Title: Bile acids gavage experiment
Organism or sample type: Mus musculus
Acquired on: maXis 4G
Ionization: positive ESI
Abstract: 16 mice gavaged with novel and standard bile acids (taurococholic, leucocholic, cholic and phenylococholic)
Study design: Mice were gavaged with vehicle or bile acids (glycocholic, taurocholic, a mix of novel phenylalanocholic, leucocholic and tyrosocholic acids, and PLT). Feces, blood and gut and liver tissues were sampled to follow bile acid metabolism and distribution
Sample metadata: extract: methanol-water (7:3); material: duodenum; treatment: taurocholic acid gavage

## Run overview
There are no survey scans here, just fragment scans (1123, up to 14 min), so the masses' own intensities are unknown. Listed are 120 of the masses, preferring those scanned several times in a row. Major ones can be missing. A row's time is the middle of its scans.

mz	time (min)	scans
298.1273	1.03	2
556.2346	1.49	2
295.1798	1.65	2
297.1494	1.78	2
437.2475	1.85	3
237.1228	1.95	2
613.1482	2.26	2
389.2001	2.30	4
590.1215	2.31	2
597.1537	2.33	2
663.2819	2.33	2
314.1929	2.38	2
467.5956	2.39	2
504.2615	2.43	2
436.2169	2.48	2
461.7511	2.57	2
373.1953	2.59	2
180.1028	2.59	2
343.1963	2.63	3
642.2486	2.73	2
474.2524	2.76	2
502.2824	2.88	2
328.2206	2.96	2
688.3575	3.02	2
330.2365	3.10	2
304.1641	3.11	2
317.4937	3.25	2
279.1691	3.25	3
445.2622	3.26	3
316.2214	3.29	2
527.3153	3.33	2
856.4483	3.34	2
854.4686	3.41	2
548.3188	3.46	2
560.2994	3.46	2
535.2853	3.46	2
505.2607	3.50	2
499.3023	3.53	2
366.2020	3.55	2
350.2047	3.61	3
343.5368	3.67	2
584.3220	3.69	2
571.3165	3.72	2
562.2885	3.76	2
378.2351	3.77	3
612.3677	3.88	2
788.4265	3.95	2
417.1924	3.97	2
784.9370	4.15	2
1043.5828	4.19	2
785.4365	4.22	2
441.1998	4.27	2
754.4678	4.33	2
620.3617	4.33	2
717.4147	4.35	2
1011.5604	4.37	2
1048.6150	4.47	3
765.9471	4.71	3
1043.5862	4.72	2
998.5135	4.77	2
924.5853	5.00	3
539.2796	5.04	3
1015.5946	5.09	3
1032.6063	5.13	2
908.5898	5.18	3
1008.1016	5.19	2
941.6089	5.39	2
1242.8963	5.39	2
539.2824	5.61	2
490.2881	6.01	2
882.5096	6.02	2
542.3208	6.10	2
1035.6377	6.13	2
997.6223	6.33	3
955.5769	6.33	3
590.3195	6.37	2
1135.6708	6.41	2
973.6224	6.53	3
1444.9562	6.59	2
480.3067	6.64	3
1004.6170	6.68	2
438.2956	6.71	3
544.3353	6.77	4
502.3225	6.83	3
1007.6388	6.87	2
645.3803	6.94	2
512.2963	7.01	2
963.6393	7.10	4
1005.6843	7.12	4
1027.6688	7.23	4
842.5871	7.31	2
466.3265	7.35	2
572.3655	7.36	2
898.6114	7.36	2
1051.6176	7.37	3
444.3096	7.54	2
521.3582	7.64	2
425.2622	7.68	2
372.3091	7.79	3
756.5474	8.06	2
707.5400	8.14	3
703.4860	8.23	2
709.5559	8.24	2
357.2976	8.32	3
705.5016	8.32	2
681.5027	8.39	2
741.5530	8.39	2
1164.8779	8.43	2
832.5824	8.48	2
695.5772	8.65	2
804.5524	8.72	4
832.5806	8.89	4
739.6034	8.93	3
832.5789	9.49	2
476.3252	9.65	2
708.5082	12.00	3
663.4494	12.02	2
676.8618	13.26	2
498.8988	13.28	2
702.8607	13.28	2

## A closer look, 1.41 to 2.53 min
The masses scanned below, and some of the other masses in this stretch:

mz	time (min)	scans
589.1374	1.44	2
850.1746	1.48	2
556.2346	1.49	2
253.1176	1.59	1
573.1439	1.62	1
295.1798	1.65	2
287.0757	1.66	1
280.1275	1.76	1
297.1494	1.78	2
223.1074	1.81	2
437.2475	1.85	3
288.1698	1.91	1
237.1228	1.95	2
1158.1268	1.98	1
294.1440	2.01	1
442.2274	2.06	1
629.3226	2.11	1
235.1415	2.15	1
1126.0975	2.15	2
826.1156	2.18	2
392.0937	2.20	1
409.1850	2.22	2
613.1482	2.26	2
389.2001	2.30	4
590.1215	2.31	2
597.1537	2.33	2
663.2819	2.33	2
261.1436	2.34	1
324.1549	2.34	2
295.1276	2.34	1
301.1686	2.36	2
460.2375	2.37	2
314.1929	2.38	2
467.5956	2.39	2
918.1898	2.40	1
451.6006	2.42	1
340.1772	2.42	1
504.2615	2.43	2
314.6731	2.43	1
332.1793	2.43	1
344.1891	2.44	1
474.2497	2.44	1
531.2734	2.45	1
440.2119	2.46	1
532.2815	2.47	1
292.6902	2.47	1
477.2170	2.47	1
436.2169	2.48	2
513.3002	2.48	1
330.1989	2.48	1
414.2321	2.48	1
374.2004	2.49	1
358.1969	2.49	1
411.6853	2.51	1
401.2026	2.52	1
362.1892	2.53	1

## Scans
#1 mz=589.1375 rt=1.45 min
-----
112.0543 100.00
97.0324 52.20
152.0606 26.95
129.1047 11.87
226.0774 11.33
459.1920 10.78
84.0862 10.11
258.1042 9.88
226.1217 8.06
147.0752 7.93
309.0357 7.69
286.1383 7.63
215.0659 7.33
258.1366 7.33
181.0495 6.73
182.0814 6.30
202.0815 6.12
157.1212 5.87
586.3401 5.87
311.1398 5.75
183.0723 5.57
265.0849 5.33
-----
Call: Ion formula probably C19H26N8O12P+. Some main peaks are unassigned, so the spectrum may be mixed.

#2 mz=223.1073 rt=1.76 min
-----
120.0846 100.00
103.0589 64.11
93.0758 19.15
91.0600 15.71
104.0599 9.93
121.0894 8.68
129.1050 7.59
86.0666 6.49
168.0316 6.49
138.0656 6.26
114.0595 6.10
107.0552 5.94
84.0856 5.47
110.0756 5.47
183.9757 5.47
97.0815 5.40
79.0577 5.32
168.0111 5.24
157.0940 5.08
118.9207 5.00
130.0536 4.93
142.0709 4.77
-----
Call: C11H15N2O3+; most likely C11H14N2O3 as [M+H]+. No structure assigned. Some main peaks are unassigned, so the spectrum may be mixed.

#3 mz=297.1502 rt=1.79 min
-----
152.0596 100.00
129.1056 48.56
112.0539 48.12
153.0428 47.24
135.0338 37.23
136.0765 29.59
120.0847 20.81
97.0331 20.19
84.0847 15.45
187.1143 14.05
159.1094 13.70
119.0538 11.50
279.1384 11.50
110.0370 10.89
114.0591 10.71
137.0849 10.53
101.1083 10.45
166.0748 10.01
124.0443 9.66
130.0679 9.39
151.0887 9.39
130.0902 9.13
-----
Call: Small ions: 136.0765 C8H10NO+, 101.1083 C5H13N2+.

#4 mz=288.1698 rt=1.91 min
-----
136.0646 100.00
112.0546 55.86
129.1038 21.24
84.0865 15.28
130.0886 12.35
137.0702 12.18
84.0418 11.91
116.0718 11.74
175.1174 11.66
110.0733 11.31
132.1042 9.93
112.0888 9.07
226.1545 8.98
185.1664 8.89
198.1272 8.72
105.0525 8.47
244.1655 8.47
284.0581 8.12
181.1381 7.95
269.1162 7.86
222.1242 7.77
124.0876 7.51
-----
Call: Small ions: 116.0718 C5H10NO2+.

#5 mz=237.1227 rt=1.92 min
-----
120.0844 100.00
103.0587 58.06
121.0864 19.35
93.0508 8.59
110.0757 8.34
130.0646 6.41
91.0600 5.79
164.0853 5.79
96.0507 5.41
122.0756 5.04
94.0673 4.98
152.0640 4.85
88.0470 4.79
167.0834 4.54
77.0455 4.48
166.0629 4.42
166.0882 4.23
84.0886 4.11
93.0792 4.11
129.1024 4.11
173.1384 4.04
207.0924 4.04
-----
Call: C12H17N2O3+; most likely C12H16N2O3 as [M+H]+. No structure assigned. Some main peaks are unassigned, so the spectrum may be mixed.

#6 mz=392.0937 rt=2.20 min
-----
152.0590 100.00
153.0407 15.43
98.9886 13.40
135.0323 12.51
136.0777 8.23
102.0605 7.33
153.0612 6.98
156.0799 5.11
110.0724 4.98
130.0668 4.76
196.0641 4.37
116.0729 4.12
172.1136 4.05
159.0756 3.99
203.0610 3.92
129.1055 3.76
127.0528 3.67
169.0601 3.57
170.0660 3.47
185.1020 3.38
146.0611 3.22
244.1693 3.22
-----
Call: Ion formula probably C12H19N5O8P+. This scan alone may not settle the call. (p = 0.64)

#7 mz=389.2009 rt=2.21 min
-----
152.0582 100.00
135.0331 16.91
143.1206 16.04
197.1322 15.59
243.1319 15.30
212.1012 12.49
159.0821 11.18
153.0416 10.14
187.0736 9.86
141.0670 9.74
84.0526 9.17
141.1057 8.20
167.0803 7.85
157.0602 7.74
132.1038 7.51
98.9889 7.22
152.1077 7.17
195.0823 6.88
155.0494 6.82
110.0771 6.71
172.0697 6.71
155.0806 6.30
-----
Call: C16H29N4O7+; most likely C16H28N4O7 as [M+H]+. No structure assigned. This scan alone may not settle the call. (p = 0.76).
Peak assignments: 243.1319 = C6H19N4O6+; 157.0602 = C6H9N2O3+; 155.0806 = C7H11N2O2+; 155.0494 = C11H7O+; 153.0416 = C5H5N4O2+; 152.1077 = C9H14NO+; 152.0582 = C7H8N2O2+•; 141.0670 = C6H9N2O2+

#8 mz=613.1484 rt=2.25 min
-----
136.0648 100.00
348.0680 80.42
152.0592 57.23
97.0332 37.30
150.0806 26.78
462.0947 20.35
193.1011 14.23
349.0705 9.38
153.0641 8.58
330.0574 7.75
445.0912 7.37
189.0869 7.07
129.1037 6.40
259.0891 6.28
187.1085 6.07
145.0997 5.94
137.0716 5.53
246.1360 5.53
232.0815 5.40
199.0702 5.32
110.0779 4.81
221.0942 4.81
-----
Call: C20H26N10O11P+; most likely C20H25N10O11P as [M+H]+. No structure assigned. (p = 0.90). Class: Purine nucleotides.
Possible structures for C20H25N10O11P [M+H]+ (probability): 14% Nc1nc2c(ncn2C2OC(CO)C(OP(=O)(O)OCC3OC(n4cnc5c(N)ncnc54)C(O)C3O)C2O)c(=O)[nH]1; 10% Nc1nc2c(ncn2C2OC(CO)C(O)C2OP(=O)(O)OCC2OC(n3cnc4c(N)ncnc43)C(O)C2O)c(=O)[nH]1; 8% Nc1nc2c(ncn2C2OC(COP(=O)(O)OC3C(CO)OC(n4cnc5c(N)ncnc54)C3O)C(O)C2O)c(=O)[nH]1; 68% none of these
Peak assignments: 187.1085 = C8H15N2O3+

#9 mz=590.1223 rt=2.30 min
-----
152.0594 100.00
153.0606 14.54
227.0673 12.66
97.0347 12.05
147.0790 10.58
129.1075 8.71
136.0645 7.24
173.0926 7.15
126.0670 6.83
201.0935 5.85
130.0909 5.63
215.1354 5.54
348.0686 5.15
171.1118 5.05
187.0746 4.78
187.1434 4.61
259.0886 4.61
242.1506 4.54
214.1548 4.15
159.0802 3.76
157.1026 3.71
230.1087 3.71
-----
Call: [M+H]+ of C19H24N7O13P; a weak lead is Nc1nc2c(ncn2C2OC(CO)C(OP(=O)(O)OCC3OC(n4ccc(=O)[nH]c4=O)C(O)C3O)C2O)c(=O)[nH]1 or something close to it. (p = 0.50). Class: Purine nucleotides.
Possible structures for C19H24N7O13P [M+H]+ (probability): 21% Nc1nc2c(ncn2C2OC(CO)C(OP(=O)(O)OCC3OC(n4ccc(=O)[nH]c4=O)C(O)C3O)C2O)c(=O)[nH]1; 13% N=c1nc(O)c2ncn(C3OC(COP(=O)(O)OC4C(O)C(CO)OC4n4ccc(O)nc4=O)C(O)C3O)c2[nH]1; 11% Nc1nc2c(ncn2C2OC(COP(=O)(O)OC3C(CO)OC(n4ccc(=O)[nH]c4=O)C3O)C(O)C2O)c(=O)[nH]1; 4% Nc1nc2c(ncn2C2OC(CO)C(OP(=O)(O)OC3C(CO)OC(n4ccc(=O)[nH]c4=O)C3O)C2O)c(=O)[nH]1; 4% Nc1nc2c(ncn2C2OC(CO)C(O)C2OP(=O)(O)OC2C(CO)OC(n3ccc(=O)[nH]c3=O)C2O)c(=O)[nH]1; 47% none of these
Peak assignments: 187.1434 = C9H19N2O2+; 173.0926 = C7H13N2O3+

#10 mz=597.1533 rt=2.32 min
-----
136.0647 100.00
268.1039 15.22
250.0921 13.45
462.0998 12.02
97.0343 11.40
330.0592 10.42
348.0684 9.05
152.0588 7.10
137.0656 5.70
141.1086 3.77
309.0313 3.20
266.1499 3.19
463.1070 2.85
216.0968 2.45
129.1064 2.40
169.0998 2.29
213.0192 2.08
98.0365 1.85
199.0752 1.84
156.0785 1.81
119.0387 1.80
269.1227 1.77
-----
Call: C20H26N10O10P+; most likely C20H25N10O10P as [M+H]+. No structure assigned. (p = 0.93). Class: Purine nucleotides.
Possible structures for C20H25N10O10P [M+H]+ (probability): 46% Nc1ncnc2c1ncn2C1OC(COP(=O)(O)OC2C(CO)OC(n3cnc4c(N)ncnc43)C2O)C(O)C1O; 18% Nc1ncnc2c1ncn2C1OC(COP(=O)(O)OC2C(O)C(CO)OC2n2cnc3c(N)ncnc32)C(O)C1O; 3% Nc1ncnc2c1ncn2C1OC(COP(=O)(O)OCC2OC(n3cnc4c(N)ncnc43)C(O)C2O)C(O)C1O; 3% Nc1ncnc2c1ncn2C1OC(CO)C(OP(=O)(O)OC2C(CO)OC(n3cnc4c(N)ncnc43)C2O)C1O; 30% none of these

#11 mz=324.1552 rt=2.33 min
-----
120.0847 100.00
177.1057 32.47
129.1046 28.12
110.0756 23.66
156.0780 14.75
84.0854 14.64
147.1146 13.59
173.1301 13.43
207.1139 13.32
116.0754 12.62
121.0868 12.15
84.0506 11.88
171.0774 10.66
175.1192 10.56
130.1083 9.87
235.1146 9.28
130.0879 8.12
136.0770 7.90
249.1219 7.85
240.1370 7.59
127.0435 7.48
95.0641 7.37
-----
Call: Small ions: 136.0770 C8H10NO+.

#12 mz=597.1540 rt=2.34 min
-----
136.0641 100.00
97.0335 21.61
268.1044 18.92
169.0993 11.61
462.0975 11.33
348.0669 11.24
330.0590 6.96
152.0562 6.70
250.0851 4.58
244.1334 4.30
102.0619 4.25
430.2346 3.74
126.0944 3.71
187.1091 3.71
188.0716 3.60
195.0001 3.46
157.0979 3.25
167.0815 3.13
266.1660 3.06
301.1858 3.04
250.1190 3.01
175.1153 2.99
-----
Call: [M+H]+ of C20H25N10O10P; a weak lead is Nc1ncnc2c1ncn2C1OC(COP(=O)(O)OC2C(CO)OC(n3cnc4c(N)ncnc43)C2O)C(O)C1O or something close to it. (p = 0.50). Class: Purine nucleotides.
Possible structures for C20H25N10O10P [M+H]+ (probability): 23% Nc1ncnc2c1ncn2C1OC(COP(=O)(O)OC2C(CO)OC(n3cnc4c(N)ncnc43)C2O)C(O)C1O; 11% Nc1ncnc2c1ncn2C1OC(CO)C(OP(=O)(O)OC2C(CO)OC(n3cnc4c(N)ncnc43)C2O)C1O; 8% Nc1ncnc2c1ncn2C1OC(COP(=O)(O)OC2C(O)C(CO)OC2n2cnc3c(N)ncnc32)C(O)C1O; 6% Nc1ncnc2c1ncn2C1OC(COP(=O)(O)OCC2OC(n3cnc4c(N)ncnc43)C(O)C2O)C(O)C1O; 52% none of these
Peak assignments: 169.0993 = C6H18O3P+

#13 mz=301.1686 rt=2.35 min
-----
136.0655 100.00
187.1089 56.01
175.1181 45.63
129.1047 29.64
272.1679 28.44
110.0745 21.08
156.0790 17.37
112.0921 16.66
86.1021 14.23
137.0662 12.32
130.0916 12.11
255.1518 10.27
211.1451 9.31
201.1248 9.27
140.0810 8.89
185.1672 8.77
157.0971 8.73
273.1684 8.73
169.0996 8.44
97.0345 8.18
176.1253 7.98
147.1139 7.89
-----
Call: Unassigned.

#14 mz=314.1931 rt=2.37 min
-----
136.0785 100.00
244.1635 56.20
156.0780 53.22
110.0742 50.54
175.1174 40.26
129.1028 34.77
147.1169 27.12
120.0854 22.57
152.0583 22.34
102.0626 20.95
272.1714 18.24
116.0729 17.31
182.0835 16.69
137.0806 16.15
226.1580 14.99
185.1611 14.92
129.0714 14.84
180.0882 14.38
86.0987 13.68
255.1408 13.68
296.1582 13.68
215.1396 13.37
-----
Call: Small ions: 147.1169 C11H15+.

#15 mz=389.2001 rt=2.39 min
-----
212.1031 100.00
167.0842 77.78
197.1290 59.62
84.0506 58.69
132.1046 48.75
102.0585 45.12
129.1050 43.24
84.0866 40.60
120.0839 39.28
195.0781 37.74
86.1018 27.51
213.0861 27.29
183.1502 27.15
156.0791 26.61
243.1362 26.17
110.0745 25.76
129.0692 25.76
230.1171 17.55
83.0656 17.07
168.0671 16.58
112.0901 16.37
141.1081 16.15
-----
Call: Ion formula probably C16H29N4O7+.

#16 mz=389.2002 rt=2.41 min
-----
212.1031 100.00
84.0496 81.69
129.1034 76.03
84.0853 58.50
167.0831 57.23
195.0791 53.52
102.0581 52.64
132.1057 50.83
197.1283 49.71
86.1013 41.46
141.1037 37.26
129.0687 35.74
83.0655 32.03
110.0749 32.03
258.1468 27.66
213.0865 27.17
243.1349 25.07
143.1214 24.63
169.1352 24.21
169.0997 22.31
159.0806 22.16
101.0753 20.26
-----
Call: Ion formula probably C16H29N4O7+.

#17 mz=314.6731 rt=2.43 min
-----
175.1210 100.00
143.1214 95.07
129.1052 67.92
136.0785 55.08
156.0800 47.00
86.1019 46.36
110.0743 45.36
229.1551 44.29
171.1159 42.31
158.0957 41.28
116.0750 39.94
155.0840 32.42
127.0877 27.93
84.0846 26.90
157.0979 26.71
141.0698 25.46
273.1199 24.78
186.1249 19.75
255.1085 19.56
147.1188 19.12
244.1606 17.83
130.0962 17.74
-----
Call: Not annotated.

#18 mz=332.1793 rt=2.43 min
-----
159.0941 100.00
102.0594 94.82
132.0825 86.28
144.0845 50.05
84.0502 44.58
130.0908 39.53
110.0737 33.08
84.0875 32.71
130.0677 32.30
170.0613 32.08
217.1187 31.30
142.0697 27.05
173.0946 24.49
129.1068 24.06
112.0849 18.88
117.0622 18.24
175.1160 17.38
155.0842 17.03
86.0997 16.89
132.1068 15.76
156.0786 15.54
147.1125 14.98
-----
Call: Ion formula probably C14H26N3O6+. This scan alone may not settle the call. Some main peaks are unassigned, so the spectrum may be mixed.

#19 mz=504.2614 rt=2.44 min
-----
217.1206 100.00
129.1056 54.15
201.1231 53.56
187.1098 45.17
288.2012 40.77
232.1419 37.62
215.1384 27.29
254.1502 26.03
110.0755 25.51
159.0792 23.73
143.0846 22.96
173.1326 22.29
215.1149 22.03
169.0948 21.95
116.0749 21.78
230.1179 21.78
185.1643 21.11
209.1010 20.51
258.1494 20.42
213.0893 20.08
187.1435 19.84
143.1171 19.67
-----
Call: Small ions: 173.1326 C13H17+.

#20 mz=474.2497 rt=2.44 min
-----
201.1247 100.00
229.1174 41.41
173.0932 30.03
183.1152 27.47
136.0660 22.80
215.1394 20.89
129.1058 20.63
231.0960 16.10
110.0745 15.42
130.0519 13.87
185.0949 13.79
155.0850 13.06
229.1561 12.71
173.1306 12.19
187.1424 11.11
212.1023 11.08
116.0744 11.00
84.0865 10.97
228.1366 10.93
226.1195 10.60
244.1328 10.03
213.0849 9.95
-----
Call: Unassigned.

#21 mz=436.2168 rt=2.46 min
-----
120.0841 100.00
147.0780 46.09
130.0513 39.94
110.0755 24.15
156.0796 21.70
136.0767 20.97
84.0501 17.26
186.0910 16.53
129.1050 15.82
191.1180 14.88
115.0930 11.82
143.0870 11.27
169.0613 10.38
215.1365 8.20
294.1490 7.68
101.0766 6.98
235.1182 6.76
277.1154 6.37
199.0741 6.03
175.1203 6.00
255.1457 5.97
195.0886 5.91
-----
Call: Ion formula probably C20H30N5O6+. This scan alone may not settle the call.

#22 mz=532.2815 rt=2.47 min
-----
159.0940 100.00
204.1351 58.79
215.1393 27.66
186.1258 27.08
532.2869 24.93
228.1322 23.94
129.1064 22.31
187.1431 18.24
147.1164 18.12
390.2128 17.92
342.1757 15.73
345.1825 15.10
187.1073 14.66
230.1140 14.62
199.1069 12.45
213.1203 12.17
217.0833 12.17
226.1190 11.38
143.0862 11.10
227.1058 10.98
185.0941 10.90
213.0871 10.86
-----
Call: Ion formula probably C25H38N7O6+. This scan alone may not settle the call. (p = 0.58).
Possible structures for C25H37N7O6 [M+H]+ (probability): 37% CC(N)C(=O)NC(C)C(=O)NC(Cc1c[nH]c2ccccc12)C(=O)NCC(=O)NC(CCCCN)C(=O)O; 63% none of these
Peak assignments: 532.2869 = C25H38N7O6+ (precursor); 345.1825 = C19H25N2O4+; 342.1757 = C14H24N5O5+; 228.1322 = C5H18N5O5+; 226.1190 = C10H16N3O3+; 215.1393 = C10H19N2O3+; 213.1203 = C5H17N4O5+; 204.1351 = C8H18N3O3+; 187.1073 = C8H15N2O3+; 185.0941 = C11H11N3+•; 147.1164 = C11H15+; 143.0862 = C11H11+

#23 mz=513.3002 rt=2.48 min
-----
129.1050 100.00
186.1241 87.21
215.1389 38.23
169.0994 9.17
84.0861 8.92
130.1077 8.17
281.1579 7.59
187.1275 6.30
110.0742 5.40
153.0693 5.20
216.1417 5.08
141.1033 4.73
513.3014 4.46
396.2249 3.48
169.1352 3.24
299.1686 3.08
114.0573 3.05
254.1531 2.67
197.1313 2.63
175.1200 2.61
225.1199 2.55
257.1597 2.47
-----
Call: C23H41N6O7+; most likely C23H40N6O7 as [M+H]+. No structure assigned. (p = 0.80).
Possible structures for C23H40N6O7 [M+H]+ (probability): 13% CC(=O)NC(C)C(=O)NCC(=O)NC(CCCCN)C(=O)N1CCCC1C(=O)NC(C(=O)O)C(C)C (in silico); 87% none of these
Peak assignments: 513.3014 = C23H41N6O7+ (precursor); 215.1389 = C10H19N2O3+; 186.1241 = C8H16N3O2+; 153.0693 = C12H9+; 141.1033 = C7H13N2O+

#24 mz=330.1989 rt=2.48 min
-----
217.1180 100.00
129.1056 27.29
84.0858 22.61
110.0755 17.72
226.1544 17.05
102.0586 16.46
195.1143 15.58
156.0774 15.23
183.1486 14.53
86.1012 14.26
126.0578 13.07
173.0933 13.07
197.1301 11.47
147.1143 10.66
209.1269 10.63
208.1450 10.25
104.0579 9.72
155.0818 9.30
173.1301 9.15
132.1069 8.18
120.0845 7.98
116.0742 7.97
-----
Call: Ion formula probably C15H28N3O5+. This scan alone may not settle the call. (p = 0.72).
Possible structures for C15H27N3O5 [M+H]+ (probability): 11% Ile-Thr-Pro, CCC(C)C(N)C(=O)NC(C(=O)N1CCCC1C(=O)O)C(C)O; 10% Ile-Pro-Thr, CCC(C)C(N)C(=O)N1CCCC1C(=O)NC(C(=O)O)C(C)O; 6% Leu-Thr-Pro, CC(C)CC(N)C(=O)NC(C(=O)N1CCCC1C(=O)O)C(C)O; 6% Leu-Pro-Thr, CC(C)CC(N)C(=O)N1CCCC1C(=O)NC(C(=O)O)C(C)O; 67% none of these
Peak assignments: 226.1544 = C11H20N3O2+; 217.1180 = C9H17N2O4+; 208.1450 = C11H18N3O+; 197.1301 = C10H17N2O2+; 195.1143 = C10H15N2O2+; 183.1486 = C10H19N2O+; 173.0933 = C7H13N2O3+; 156.0774 = C6H10N3O2+; 155.0818 = C7H11N2O2+

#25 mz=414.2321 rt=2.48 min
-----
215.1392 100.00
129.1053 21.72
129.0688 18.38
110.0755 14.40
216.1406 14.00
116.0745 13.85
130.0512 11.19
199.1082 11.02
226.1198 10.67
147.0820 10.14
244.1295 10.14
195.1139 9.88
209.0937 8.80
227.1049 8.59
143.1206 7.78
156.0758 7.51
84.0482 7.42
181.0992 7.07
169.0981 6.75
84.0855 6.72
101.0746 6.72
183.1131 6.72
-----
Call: C18H32N5O6+; most likely C18H31N5O6 as [M+H]+. No structure assigned. (p = 0.76).
Possible structures for C18H31N5O6 [M+H]+ (probability): 8% CC(NC(=O)C(N)CCC(N)=O)C(=O)N1CCCC1C(=O)NC(C(=O)O)C(C)C (in silico); 6% CC(N)C(=O)NC(CCC(N)=O)C(=O)N1CCCC1C(=O)NC(C(=O)O)C(C)C (in silico); 86% none of these
Peak assignments: 244.1295 = C10H18N3O4+; 226.1198 = C10H16N3O3+; 215.1392 = C10H19N2O3+; 209.0937 = C10H13N2O3+; 199.1082 = C9H15N2O3+; 195.1139 = C10H15N2O2+; 183.1131 = C9H15N2O2+; 169.0981 = C8H13N2O2+; 156.0758 = C6H10N3O2+; 130.0512 = C5H8NO3+

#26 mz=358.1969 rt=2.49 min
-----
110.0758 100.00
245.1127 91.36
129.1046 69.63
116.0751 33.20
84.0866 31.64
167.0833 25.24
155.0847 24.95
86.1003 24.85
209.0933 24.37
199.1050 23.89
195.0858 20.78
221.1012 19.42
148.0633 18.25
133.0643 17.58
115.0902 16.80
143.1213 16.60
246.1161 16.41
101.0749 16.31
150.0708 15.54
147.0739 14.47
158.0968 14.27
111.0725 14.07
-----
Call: Ion formula probably C16H28N3O6+. This scan alone may not settle the call. Some main peaks are unassigned, so the spectrum may be mixed.

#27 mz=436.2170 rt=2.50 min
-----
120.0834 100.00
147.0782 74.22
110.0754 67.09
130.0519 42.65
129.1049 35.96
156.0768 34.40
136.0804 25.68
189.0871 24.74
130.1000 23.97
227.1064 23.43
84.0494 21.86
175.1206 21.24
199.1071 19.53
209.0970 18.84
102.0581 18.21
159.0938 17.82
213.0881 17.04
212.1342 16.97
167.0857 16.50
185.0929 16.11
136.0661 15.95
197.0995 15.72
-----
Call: Comes out with scan 25, and together they fit one molecule, C18H31N5O6, as [M+H]+ there and [M+Na]+ here. The ion is then C18H31N5NaO6+.
Peak assignments: 227.1064 = C15H15O2+; 212.1342 = C5H18N5O4+; 209.0970 = C15H13O+; 189.0871 = C7H13N2O4+; 175.1206 = C9H16N2Na+; 167.0857 = C13H11+; 156.0768 = C6H10N3O2+; 147.0782 = C8H12NaO+; 130.0519 = C8H6N2+•

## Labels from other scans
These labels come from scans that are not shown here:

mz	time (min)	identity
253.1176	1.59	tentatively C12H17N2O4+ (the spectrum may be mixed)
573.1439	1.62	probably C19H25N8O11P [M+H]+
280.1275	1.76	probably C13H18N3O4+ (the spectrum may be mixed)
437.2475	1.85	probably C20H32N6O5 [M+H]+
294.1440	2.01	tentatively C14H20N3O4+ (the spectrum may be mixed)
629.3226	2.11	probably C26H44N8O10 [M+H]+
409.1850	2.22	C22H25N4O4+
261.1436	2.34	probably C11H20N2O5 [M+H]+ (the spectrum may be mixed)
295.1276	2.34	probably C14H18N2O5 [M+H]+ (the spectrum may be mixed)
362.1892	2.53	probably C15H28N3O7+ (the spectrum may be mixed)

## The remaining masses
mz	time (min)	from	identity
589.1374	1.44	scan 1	tentatively C19H26N8O12P+ (the spectrum may be mixed)
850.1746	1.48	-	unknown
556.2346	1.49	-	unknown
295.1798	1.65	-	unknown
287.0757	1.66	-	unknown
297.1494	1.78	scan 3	unknown
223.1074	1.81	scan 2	probably C11H14N2O3 [M+H]+ (the spectrum may be mixed)
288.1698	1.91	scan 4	unknown
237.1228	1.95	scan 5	probably C12H16N2O3 [M+H]+ (the spectrum may be mixed)
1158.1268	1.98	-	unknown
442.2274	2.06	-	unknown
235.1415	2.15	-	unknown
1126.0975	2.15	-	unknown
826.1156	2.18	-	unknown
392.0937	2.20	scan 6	tentatively C12H19N5O8P+
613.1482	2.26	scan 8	probably C20H25N10O11P [M+H]+
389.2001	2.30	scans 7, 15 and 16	probably C16H28N4O7 [M+H]+
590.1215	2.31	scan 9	tentatively Nc1nc2c(ncn2C2OC(CO)C(OP(=O)(O)OCC3OC(n4ccc(=O)[nH]c4=O)C(O)C3O)C2O)c(=O)[nH]1 or an isomer, C19H24N7O13P [M+H]+
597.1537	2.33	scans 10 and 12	tentatively Nc1ncnc2c1ncn2C1OC(COP(=O)(O)OC2C(CO)OC(n3cnc4c(N)ncnc43)C2O)C(O)C1O or an isomer, C20H25N10O10P [M+H]+
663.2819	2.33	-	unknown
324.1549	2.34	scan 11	unknown
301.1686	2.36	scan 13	unknown
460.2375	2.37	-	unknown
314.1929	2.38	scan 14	unknown
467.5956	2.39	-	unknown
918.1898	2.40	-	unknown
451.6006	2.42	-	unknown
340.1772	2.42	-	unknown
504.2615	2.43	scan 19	unknown
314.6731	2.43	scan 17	unknown
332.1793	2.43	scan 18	tentatively C14H26N3O6+ (the spectrum may be mixed)
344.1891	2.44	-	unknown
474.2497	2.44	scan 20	unknown
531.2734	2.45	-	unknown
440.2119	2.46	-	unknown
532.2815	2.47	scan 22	tentatively C25H38N7O6+
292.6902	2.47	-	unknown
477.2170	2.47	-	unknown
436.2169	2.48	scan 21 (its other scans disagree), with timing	tentatively C20H30N5O6+, though it may just be [M+Na]+ of the molecule that gives 414.2321 (C18H31N5O6)
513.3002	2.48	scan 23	probably C23H40N6O7 [M+H]+
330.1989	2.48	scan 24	tentatively C15H28N3O5+
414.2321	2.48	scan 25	probably C18H31N5O6 [M+H]+
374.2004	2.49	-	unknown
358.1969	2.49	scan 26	tentatively C16H28N3O6+ (the spectrum may be mixed)
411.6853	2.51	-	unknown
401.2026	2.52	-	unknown